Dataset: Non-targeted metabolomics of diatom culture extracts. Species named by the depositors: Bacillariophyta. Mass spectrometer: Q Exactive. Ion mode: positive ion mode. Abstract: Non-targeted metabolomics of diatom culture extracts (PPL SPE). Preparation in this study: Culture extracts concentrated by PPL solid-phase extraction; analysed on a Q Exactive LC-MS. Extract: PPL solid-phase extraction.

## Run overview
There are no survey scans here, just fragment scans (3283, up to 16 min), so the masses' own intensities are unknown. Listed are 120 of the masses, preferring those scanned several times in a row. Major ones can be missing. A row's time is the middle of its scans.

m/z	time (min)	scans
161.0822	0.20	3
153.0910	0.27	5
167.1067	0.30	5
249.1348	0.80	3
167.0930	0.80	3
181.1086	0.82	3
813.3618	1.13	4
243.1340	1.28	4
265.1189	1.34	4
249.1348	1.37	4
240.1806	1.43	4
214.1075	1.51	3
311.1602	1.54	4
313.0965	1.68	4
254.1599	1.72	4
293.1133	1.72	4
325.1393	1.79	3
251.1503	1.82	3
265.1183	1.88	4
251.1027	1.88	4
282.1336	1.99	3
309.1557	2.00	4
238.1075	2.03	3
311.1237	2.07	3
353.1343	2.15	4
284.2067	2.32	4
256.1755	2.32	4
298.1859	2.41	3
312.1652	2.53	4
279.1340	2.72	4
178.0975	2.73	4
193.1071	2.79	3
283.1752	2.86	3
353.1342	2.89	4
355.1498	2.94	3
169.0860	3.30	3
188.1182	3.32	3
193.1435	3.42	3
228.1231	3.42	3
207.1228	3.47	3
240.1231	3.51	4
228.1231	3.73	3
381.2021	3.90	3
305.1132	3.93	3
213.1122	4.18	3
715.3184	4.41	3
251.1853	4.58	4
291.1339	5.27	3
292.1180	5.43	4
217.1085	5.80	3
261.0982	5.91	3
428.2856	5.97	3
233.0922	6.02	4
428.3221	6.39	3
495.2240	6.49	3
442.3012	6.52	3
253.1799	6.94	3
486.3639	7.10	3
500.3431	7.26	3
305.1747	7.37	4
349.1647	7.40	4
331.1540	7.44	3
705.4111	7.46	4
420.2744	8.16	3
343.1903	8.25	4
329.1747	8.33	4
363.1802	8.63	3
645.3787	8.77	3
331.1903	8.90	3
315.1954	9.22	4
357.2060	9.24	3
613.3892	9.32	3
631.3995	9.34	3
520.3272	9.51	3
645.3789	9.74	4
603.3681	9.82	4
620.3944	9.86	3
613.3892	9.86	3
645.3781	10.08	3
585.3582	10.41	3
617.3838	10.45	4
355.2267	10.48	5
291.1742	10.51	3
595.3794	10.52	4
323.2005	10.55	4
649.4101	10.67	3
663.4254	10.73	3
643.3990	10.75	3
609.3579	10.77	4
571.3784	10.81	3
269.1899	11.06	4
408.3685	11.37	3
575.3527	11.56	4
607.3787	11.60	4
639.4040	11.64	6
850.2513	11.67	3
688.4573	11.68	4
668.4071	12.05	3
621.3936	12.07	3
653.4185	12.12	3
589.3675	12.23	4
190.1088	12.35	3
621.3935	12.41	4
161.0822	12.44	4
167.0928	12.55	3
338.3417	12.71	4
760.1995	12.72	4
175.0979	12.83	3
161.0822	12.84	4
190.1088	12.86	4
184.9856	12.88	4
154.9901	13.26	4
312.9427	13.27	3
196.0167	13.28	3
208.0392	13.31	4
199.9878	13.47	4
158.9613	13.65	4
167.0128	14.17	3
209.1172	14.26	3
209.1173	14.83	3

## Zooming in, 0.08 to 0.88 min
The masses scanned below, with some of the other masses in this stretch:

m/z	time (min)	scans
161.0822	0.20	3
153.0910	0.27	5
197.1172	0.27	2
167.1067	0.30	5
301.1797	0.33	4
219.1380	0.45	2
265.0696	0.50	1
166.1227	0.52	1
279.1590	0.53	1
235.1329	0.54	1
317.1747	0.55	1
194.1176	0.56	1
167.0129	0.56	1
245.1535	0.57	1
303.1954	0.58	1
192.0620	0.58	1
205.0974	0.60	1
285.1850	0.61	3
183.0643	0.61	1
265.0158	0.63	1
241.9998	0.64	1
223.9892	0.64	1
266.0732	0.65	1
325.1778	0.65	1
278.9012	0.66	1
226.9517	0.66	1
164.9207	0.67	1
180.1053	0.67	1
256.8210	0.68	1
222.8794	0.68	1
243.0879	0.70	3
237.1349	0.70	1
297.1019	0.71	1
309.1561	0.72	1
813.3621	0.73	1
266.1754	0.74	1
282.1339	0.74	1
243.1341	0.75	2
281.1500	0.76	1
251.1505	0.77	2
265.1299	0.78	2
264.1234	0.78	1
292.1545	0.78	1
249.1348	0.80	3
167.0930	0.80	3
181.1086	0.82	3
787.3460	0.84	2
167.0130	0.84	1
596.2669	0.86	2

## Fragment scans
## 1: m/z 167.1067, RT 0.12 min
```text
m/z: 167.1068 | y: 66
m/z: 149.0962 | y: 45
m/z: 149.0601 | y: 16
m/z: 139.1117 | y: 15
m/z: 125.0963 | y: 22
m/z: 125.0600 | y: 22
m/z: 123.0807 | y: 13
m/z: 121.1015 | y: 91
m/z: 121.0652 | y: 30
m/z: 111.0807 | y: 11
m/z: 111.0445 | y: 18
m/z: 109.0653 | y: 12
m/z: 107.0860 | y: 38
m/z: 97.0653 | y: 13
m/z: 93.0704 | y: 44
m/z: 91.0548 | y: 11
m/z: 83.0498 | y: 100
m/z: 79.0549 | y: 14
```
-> Likely formula C10H14O2 ([M+H]+, ion C10H15O2+). Estimated probability 0.78.
Annotated peaks: 167.1068 = C10H15O2+ (precursor); 139.1117 = C9H15O+; 125.0963 = C8H13O+; 125.0600 = C7H9O2+; 121.0652 = C8H9O+; 111.0807 = C7H11O+; 111.0445 = C6H7O2+; 109.0653 = C7H9O+; 107.0860 = C8H11+; 97.0653 = C6H9O+; 93.0704 = C7H9+; 91.0548 = C7H7+; 83.0498 = C5H7O+; 79.0549 = C6H7+

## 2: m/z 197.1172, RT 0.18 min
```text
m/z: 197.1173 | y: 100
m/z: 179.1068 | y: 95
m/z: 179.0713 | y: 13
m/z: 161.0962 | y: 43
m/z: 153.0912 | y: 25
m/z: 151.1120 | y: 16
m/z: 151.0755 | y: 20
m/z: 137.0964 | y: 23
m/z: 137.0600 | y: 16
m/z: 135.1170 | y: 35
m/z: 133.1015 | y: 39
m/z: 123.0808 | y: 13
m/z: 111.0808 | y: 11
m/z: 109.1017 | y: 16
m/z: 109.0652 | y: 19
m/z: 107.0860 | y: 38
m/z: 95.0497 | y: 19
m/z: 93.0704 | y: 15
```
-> [M+H]+ of C11H16O3; probably Loliolide, CC1(C)CC(O)CC2(C)OC(=O)C=C12 or a near isomer. Estimated probability 0.78. Likely class: Benzofurans.
Chance of each structure for C11H16O3 [M+H]+: Loliolide, CC1(C)CC(O)CC2(C)OC(=O)C=C12, p=0.41; not listed, p=0.59
Annotated peaks: 197.1173 = C11H17O3+ (precursor); 179.1068 = C11H15O2+; 161.0962 = C11H13O+; 153.0912 = C9H13O2+; 151.1120 = C10H15O+; 151.0755 = C9H11O2+; 137.0964 = C9H13O+; 137.0600 = C8H9O2+; 135.1170 = C10H15+; 111.0808 = C7H11O+; 109.1017 = C8H13+; 109.0652 = C7H9O+; 107.0860 = C8H11+; 95.0497 = C6H7O+; 93.0704 = C7H9+

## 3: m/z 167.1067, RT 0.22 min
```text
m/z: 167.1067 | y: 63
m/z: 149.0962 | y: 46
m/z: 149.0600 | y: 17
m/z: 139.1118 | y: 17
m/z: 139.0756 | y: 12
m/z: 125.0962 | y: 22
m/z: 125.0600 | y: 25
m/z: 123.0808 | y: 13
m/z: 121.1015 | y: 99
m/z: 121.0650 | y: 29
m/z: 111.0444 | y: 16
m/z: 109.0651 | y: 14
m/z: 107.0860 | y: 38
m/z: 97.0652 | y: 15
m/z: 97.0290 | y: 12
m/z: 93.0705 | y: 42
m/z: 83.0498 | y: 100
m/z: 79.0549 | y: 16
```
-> Likely formula C10H14O2 ([M+H]+, ion C10H15O2+). Estimated probability 0.78.
Annotated peaks: 167.1067 = C10H15O2+ (precursor); 139.1118 = C9H15O+; 139.0756 = C8H11O2+; 125.0962 = C8H13O+; 125.0600 = C7H9O2+; 121.0650 = C8H9O+; 111.0444 = C6H7O2+; 109.0651 = C7H9O+; 107.0860 = C8H11+; 97.0652 = C6H9O+; 97.0290 = C5H5O2+; 93.0705 = C7H9+; 83.0498 = C5H7O+; 79.0549 = C6H7+

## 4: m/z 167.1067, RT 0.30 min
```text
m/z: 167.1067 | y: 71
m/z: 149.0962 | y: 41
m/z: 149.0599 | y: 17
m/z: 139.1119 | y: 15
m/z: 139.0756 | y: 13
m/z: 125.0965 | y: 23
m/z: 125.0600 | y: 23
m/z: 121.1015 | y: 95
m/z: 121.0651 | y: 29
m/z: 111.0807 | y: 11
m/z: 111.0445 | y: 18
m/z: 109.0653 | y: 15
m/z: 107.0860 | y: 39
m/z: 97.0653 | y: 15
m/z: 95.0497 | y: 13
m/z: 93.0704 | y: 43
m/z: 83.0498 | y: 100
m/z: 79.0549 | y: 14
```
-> Likely formula C10H14O2 ([M+H]+, ion C10H15O2+). Estimated probability 0.78.
Annotated peaks: 167.1067 = C10H15O2+ (precursor); 139.1119 = C9H15O+; 139.0756 = C8H11O2+; 125.0965 = C8H13O+; 125.0600 = C7H9O2+; 121.0651 = C8H9O+; 111.0807 = C7H11O+; 111.0445 = C6H7O2+; 109.0653 = C7H9O+; 107.0860 = C8H11+; 97.0653 = C6H9O+; 95.0497 = C6H7O+; 93.0704 = C7H9+; 83.0498 = C5H7O+; 79.0549 = C6H7+

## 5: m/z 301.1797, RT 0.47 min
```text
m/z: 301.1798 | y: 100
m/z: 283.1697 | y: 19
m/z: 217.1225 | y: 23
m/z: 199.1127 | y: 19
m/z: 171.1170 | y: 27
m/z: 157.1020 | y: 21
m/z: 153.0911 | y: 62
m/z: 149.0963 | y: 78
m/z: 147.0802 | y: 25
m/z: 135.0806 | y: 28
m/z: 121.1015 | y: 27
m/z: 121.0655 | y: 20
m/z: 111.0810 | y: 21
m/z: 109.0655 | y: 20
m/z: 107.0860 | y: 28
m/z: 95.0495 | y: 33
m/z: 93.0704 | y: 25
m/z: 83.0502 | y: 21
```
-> Ion formula C19H25O3+; adduct and structure open. Estimated probability 1.00.
Annotated peaks: 301.1798 = C19H25O3+ (precursor); 283.1697 = C19H23O2+; 217.1225 = C14H17O2+; 199.1127 = C14H15O+; 171.1170 = C13H15+; 157.1020 = C12H13+; 153.0911 = C9H13O2+; 147.0802 = C10H11O+; 121.0655 = C8H9O+; 111.0810 = C7H11O+; 109.0655 = C7H9O+; 107.0860 = C8H11+; 95.0495 = C6H7O+; 93.0704 = C7H9+; 83.0502 = C5H7O+

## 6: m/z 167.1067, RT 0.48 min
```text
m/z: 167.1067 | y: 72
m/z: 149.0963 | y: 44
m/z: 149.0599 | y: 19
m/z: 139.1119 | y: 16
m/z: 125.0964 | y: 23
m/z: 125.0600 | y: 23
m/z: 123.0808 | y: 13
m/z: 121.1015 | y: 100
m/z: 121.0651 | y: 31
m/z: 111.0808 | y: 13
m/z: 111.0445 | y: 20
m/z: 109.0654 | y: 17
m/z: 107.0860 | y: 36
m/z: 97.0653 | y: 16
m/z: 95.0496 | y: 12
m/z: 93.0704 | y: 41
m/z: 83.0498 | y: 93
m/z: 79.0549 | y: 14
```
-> Likely formula C10H14O2 ([M+H]+, ion C10H15O2+). Estimated probability 0.78.
Annotated peaks: 167.1067 = C10H15O2+ (precursor); 139.1119 = C9H15O+; 125.0964 = C8H13O+; 125.0600 = C7H9O2+; 121.0651 = C8H9O+; 111.0808 = C7H11O+; 111.0445 = C6H7O2+; 109.0654 = C7H9O+; 107.0860 = C8H11+; 97.0653 = C6H9O+; 95.0496 = C6H7O+; 93.0704 = C7H9+; 83.0498 = C5H7O+; 79.0549 = C6H7+

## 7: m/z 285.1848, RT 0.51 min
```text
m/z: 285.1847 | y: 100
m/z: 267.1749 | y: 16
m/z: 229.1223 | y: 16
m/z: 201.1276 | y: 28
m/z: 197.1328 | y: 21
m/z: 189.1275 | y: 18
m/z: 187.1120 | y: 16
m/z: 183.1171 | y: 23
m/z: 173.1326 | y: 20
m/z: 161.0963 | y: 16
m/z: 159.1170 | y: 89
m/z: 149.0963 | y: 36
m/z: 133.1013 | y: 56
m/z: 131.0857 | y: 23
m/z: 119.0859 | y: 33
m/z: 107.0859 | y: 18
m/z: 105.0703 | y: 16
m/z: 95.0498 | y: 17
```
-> Ion formula C19H25O2+; adduct and structure open. Estimated probability 1.00.
Annotated peaks: 285.1847 = C19H25O2+ (precursor); 267.1749 = C19H23O+; 229.1223 = C15H17O2+; 201.1276 = C14H17O+; 197.1328 = C15H17+; 189.1275 = C13H17O+; 187.1120 = C13H15O+; 183.1171 = C14H15+; 173.1326 = C13H17+; 161.0963 = C11H13O+; 159.1170 = C12H15+; 131.0857 = C10H11+; 119.0859 = C9H11+; 107.0859 = C8H11+; 105.0703 = C8H9+; 95.0498 = C6H7O+

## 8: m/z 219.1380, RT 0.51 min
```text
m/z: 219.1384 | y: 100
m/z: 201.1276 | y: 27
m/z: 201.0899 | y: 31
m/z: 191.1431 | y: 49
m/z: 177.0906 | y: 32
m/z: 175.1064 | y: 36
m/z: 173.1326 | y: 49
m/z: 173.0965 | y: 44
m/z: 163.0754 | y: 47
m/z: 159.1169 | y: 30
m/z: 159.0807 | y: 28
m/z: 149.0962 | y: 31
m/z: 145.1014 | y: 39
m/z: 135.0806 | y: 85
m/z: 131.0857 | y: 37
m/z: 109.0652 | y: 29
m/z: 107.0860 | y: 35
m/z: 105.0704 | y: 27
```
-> Ion formula C14H19O2+; adduct and structure open. Estimated probability 0.99.
Annotated peaks: 219.1384 = C14H19O2+ (precursor); 201.1276 = C14H17O+; 191.1431 = C13H19O+; 177.0906 = C11H13O2+; 173.1326 = C13H17+; 173.0965 = C12H13O+; 163.0754 = C10H11O2+; 159.1169 = C12H15+; 159.0807 = C11H11O+; 131.0857 = C10H11+; 109.0652 = C7H9O+; 107.0860 = C8H11+; 105.0704 = C8H9+

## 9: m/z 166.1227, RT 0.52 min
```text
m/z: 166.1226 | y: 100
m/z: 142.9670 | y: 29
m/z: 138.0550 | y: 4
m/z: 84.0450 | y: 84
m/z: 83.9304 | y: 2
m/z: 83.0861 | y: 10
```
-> Ion formula C10H16NO+; adduct and structure open. Estimated probability 0.98.
Annotated peaks: 166.1226 = C10H16NO+ (precursor); 84.0450 = C4H6NO+; 83.0861 = C6H11+

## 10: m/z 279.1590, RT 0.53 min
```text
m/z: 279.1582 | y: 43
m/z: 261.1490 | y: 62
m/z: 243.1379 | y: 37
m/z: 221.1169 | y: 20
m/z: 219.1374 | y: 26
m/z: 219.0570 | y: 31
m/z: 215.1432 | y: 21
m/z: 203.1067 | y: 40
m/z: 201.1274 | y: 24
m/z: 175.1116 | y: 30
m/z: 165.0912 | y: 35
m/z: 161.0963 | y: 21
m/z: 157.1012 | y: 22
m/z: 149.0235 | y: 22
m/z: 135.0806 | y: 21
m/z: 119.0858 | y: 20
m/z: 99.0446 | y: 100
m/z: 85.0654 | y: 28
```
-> Ion formula C16H23O4+; adduct and structure open. Estimated probability 1.00.
Annotated peaks: 279.1582 = C16H23O4+ (precursor); 261.1490 = C16H21O3+; 243.1379 = C16H19O2+; 221.1169 = C13H17O3+; 219.1374 = C14H19O2+; 215.1432 = C15H19O+; 203.1067 = C13H15O2+; 201.1274 = C14H17O+; 175.1116 = C12H15O+; 165.0912 = C10H13O2+; 161.0963 = C11H13O+; 157.1012 = C12H13+; 149.0235 = C8H5O3+; 119.0858 = C9H11+; 99.0446 = C5H7O2+; 85.0654 = C5H9O+

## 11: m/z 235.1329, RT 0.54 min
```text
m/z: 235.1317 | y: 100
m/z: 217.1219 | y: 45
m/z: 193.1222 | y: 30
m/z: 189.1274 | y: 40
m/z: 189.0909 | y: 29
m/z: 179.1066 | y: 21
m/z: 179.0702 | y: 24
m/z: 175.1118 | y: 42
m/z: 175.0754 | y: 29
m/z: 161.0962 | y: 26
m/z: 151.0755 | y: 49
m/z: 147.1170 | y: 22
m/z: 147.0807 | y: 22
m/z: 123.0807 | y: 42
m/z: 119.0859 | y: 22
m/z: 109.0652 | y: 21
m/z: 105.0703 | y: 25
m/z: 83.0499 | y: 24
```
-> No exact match. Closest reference: artemisinin, CC1CCC2C(C)C(=O)OC3OC4(C)CCC1C32OO4 ([M+H-2H2O]+ 247.1329), shifted by -12.0000 (-C). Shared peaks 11, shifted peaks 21. That gives C14H19O3+. Treat the relationship as a lead only.
Annotated peaks: 235.1317 = C14H19O3+ (precursor); 217.1219 = C14H17O2+; 193.1222 = C12H17O2+; 189.1274 = C13H17O+; 189.0909 = C12H13O2+; 179.1066 = C11H15O2+; 175.1118 = C12H15O+; 161.0962 = C11H13O+; 151.0755 = C9H11O2+; 147.1170 = C11H15+; 147.0807 = C10H11O+; 119.0859 = C9H11+; 109.0652 = C7H9O+; 105.0703 = C8H9+; 83.0499 = C5H7O+

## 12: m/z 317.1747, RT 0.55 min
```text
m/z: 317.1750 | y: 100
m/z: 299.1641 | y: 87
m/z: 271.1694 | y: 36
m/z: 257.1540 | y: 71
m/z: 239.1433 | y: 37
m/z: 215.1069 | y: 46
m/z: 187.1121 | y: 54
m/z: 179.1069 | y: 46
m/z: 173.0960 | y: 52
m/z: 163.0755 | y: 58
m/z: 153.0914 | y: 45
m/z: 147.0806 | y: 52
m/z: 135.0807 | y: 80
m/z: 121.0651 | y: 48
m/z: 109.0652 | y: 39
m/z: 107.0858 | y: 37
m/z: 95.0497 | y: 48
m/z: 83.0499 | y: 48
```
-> Likely formula C19H24O4 ([M+H]+, ion C19H25O4+). Estimated probability 0.83.
Annotated peaks: 317.1750 = C19H25O4+ (precursor); 299.1641 = C19H23O3+; 271.1694 = C18H23O2+; 257.1540 = C17H21O2+; 239.1433 = C17H19O+; 215.1069 = C14H15O2+; 187.1121 = C13H15O+; 179.1069 = C11H15O2+; 173.0960 = C12H13O+; 163.0755 = C10H11O2+; 153.0914 = C9H13O2+; 147.0806 = C10H11O+; 121.0651 = C8H9O+; 109.0652 = C7H9O+; 107.0858 = C8H11+; 95.0497 = C6H7O+; 83.0499 = C5H7O+

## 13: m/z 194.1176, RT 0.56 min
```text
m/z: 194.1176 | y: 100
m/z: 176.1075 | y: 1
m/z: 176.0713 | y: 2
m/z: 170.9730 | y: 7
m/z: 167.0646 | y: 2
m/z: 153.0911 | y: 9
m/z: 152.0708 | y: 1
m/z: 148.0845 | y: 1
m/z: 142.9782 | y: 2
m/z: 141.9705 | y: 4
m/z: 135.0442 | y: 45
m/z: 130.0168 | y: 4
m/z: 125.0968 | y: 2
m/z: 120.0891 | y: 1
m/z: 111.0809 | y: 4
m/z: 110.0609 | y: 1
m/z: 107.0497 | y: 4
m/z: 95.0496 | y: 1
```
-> Ion formula C11H16NO2+; adduct and structure open. Estimated probability 0.99.
Annotated peaks: 194.1176 = C11H16NO2+ (precursor); 153.0911 = C9H13O2+; 135.0442 = C8H7O2+; 125.0968 = C8H13O+; 111.0809 = C7H11O+; 107.0497 = C7H7O+

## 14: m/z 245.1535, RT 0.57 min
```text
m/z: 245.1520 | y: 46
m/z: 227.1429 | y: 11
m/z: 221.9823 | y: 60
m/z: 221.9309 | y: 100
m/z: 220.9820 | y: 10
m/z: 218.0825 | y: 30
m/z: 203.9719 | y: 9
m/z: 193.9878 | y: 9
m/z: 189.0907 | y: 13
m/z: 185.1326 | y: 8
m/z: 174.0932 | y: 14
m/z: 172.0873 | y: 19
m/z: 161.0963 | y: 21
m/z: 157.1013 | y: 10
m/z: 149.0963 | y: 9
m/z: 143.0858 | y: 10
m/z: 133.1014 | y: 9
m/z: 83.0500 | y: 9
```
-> Tentative composition C16H21O2+.

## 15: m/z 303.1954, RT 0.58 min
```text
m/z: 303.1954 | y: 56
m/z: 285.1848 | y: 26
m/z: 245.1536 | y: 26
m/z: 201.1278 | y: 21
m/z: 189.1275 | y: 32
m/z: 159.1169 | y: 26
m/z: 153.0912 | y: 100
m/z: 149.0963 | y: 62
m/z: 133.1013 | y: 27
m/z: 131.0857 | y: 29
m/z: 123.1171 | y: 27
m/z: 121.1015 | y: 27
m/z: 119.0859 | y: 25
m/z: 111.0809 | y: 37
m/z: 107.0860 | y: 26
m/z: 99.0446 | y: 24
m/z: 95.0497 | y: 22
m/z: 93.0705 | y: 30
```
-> Ion formula C19H27O3+; adduct and structure open. Estimated probability 1.00.
Annotated peaks: 303.1954 = C19H27O3+ (precursor); 285.1848 = C19H25O2+; 245.1536 = C16H21O2+; 201.1278 = C14H17O+; 189.1275 = C13H17O+; 159.1169 = C12H15+; 153.0912 = C9H13O2+; 131.0857 = C10H11+; 123.1171 = C9H15+; 119.0859 = C9H11+; 111.0809 = C7H11O+; 107.0860 = C8H11+; 99.0446 = C5H7O2+; 95.0497 = C6H7O+; 93.0705 = C7H9+

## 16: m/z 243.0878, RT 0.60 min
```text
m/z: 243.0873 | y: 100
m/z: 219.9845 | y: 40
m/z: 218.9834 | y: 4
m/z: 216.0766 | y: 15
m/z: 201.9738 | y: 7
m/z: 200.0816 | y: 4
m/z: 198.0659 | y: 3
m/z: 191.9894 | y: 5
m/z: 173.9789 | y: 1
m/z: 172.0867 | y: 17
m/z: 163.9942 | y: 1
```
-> Ion formula C12H11N4O2+; adduct and structure open.

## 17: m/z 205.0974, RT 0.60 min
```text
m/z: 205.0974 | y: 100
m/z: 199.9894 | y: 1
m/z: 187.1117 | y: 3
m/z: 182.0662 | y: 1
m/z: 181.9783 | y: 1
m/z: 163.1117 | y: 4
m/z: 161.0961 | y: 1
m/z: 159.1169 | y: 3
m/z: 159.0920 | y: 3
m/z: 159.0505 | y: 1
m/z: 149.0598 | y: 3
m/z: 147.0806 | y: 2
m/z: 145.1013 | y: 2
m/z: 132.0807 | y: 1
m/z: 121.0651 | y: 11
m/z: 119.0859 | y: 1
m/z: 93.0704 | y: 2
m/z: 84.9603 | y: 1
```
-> Ion formula C11H13N2O2+; adduct and structure open. Estimated probability 1.00.
Annotated peaks: 205.0974 = C11H13N2O2+ (precursor); 159.0920 = C10H11N2+; 149.0598 = C9H9O2+; 147.0806 = C10H11O+; 132.0807 = C9H10N+; 121.0651 = C8H9O+; 119.0859 = C9H11+; 93.0704 = C7H9+

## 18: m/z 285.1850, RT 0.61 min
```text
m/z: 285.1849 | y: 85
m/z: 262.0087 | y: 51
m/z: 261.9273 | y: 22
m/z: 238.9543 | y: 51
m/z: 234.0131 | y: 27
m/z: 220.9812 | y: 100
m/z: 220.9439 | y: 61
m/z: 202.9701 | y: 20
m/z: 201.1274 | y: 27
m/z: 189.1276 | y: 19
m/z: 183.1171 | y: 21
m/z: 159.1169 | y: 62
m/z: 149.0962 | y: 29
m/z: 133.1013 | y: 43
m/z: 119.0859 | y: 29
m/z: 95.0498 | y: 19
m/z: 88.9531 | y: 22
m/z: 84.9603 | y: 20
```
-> Tentative composition C19H25O2+. Estimated probability 0.51.
Annotated peaks: 285.1849 = C19H25O2+ (precursor); 201.1274 = C14H17O+; 189.1276 = C13H17O+; 183.1171 = C14H15+; 159.1169 = C12H15+; 119.0859 = C9H11+; 95.0498 = C6H7O+

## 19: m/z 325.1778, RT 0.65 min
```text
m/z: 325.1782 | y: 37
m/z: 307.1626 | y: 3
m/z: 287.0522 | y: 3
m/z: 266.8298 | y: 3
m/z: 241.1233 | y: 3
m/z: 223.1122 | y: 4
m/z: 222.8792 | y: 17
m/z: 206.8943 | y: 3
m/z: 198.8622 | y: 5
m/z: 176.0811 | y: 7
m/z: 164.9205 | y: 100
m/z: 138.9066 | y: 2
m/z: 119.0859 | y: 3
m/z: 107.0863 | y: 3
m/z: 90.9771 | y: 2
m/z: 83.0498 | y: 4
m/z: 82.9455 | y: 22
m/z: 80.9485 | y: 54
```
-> Ion formula C19H26NaO3+; adduct and structure open. This ion alone may not settle the call. Some main peaks are unassigned, so the spectrum may be mixed.

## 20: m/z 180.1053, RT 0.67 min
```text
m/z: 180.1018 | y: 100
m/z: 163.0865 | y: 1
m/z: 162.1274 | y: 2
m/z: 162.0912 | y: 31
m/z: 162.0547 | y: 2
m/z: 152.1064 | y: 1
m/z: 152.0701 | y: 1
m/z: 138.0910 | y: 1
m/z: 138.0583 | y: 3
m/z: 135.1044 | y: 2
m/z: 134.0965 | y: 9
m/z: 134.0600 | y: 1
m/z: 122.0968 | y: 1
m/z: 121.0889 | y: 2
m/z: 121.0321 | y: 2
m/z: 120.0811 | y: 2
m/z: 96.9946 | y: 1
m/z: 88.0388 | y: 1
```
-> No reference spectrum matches. No formula scored well. Mass differences fit C3H6 to 138.0583.

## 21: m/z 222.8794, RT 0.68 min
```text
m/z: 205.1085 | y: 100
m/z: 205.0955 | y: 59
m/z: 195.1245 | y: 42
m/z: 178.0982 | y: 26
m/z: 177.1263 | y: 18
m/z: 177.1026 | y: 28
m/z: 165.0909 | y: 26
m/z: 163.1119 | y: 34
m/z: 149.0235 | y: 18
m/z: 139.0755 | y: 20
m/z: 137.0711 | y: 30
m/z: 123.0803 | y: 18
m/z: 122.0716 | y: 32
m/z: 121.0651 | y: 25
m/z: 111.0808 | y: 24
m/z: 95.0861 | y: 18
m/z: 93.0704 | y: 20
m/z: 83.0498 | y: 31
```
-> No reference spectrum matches. No formula scored well.

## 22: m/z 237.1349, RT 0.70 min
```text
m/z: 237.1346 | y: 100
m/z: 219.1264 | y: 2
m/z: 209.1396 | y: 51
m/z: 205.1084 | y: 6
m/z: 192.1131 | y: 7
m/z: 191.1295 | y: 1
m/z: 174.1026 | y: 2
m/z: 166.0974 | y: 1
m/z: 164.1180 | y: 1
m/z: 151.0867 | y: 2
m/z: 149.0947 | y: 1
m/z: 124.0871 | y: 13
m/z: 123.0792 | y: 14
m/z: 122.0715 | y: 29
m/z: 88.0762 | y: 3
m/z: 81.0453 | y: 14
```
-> Likely formula C11H16N4O2 ([M+H]+, ion C11H17N4O2+). Estimated probability 0.87. Likely class: Diazines.
Chance of each structure for C11H16N4O2 [M+H]+: CC(=O)C(C)N(C=O)Cc1cnc(C)nc1N (in silico), p=0.16; CC(=CCO)N(C=O)Cc1cnc(C)nc1N (in silico), p=0.04; not listed, p=0.80
Annotated peaks: 237.1346 = C11H17N4O2+ (precursor); 209.1396 = C10H17N4O+; 205.1084 = C10H13N4O+; 192.1131 = C10H14N3O+; 124.0871 = C6H10N3+; 122.0715 = C6H8N3+; 88.0762 = C4H10NO+; 81.0453 = C4H5N2+

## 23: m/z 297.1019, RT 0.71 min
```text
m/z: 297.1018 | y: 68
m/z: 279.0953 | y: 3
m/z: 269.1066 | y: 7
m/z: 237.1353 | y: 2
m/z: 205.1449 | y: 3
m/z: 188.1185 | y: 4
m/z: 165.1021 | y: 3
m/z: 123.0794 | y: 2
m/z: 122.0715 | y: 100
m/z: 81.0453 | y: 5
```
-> Tentative composition C12H17N4O3S+. Estimated probability 0.78.
Annotated peaks: 297.1018 = C12H17N4O3S+ (precursor); 269.1066 = C11H17N4O2S+; 122.0715 = C6H8N3+; 81.0453 = C4H5N2+

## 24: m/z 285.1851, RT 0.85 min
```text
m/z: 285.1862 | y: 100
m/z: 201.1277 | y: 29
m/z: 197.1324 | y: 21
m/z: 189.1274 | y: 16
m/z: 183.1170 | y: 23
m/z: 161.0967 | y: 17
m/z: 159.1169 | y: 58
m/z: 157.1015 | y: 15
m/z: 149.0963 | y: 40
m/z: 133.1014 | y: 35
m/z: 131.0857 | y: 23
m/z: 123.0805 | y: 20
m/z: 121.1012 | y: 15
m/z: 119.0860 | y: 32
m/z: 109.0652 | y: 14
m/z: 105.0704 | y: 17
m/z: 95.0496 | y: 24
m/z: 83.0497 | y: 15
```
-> Ion formula C19H25O2+; adduct and structure open. Estimated probability 1.00.
Annotated peaks: 285.1862 = C19H25O2+ (precursor); 201.1277 = C14H17O+; 197.1324 = C15H17+; 189.1274 = C13H17O+; 183.1170 = C14H15+; 161.0967 = C11H13O+; 159.1169 = C12H15+; 157.1015 = C12H13+; 131.0857 = C10H11+; 119.0860 = C9H11+; 109.0652 = C7H9O+; 105.0704 = C8H9+; 95.0496 = C6H7O+; 83.0497 = C5H7O+

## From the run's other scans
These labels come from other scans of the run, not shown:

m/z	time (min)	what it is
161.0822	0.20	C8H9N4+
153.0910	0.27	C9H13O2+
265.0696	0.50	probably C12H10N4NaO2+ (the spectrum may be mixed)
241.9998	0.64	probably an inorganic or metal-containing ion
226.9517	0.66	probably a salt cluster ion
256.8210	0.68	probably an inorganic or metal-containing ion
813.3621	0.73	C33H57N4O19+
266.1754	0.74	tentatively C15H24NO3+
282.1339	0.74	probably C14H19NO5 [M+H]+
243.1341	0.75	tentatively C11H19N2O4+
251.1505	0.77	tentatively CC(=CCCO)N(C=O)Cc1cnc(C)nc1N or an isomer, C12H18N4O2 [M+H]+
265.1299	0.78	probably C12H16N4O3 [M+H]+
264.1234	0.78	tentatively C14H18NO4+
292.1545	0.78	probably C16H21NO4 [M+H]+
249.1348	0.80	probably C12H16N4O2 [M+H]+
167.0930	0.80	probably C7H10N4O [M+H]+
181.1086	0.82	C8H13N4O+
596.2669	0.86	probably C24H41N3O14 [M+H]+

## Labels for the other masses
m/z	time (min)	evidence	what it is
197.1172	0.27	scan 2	likely Loliolide or an isomer, C11H16O3 [M+H]+
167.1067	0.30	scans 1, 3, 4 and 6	probably C10H14O2 [M+H]+
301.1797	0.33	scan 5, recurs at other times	C19H25O3+ (perhaps background, or a peak's tail)
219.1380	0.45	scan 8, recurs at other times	C14H19O2+ (perhaps background, or a peak's tail)
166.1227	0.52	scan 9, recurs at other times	C10H16NO+ (perhaps background, or a peak's tail)
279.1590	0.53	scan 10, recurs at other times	C16H23O4+ (perhaps background, or a peak's tail)
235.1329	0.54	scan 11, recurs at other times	C14H19O3+ (perhaps background, or a peak's tail)
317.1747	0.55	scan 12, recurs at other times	probably C19H24O4 [M+H]+ (perhaps background, or a peak's tail)
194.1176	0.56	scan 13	C11H16NO2+
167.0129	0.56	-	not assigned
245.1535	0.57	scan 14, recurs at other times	tentatively C16H21O2+ (perhaps background, or a peak's tail)
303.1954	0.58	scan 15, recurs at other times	C19H27O3+ (perhaps background, or a peak's tail)
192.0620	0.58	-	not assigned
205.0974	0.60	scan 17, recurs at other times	C11H13N2O2+ (perhaps background, or a peak's tail)
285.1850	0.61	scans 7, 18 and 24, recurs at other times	C19H25O2+ (perhaps background, or a peak's tail)
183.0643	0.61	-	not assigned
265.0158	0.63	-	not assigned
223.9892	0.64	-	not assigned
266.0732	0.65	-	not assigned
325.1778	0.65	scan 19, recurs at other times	probably C19H26NaO3+ (the spectrum may be mixed) (perhaps background, or a peak's tail)
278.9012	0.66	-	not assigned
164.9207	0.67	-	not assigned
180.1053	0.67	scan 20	not assigned
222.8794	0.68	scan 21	not assigned
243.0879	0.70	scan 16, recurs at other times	probably C12H11N4O2+ (perhaps background, or a peak's tail)
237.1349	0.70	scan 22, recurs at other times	probably C11H16N4O2 [M+H]+ (perhaps background, or a peak's tail)
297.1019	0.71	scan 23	tentatively C12H17N4O3S+
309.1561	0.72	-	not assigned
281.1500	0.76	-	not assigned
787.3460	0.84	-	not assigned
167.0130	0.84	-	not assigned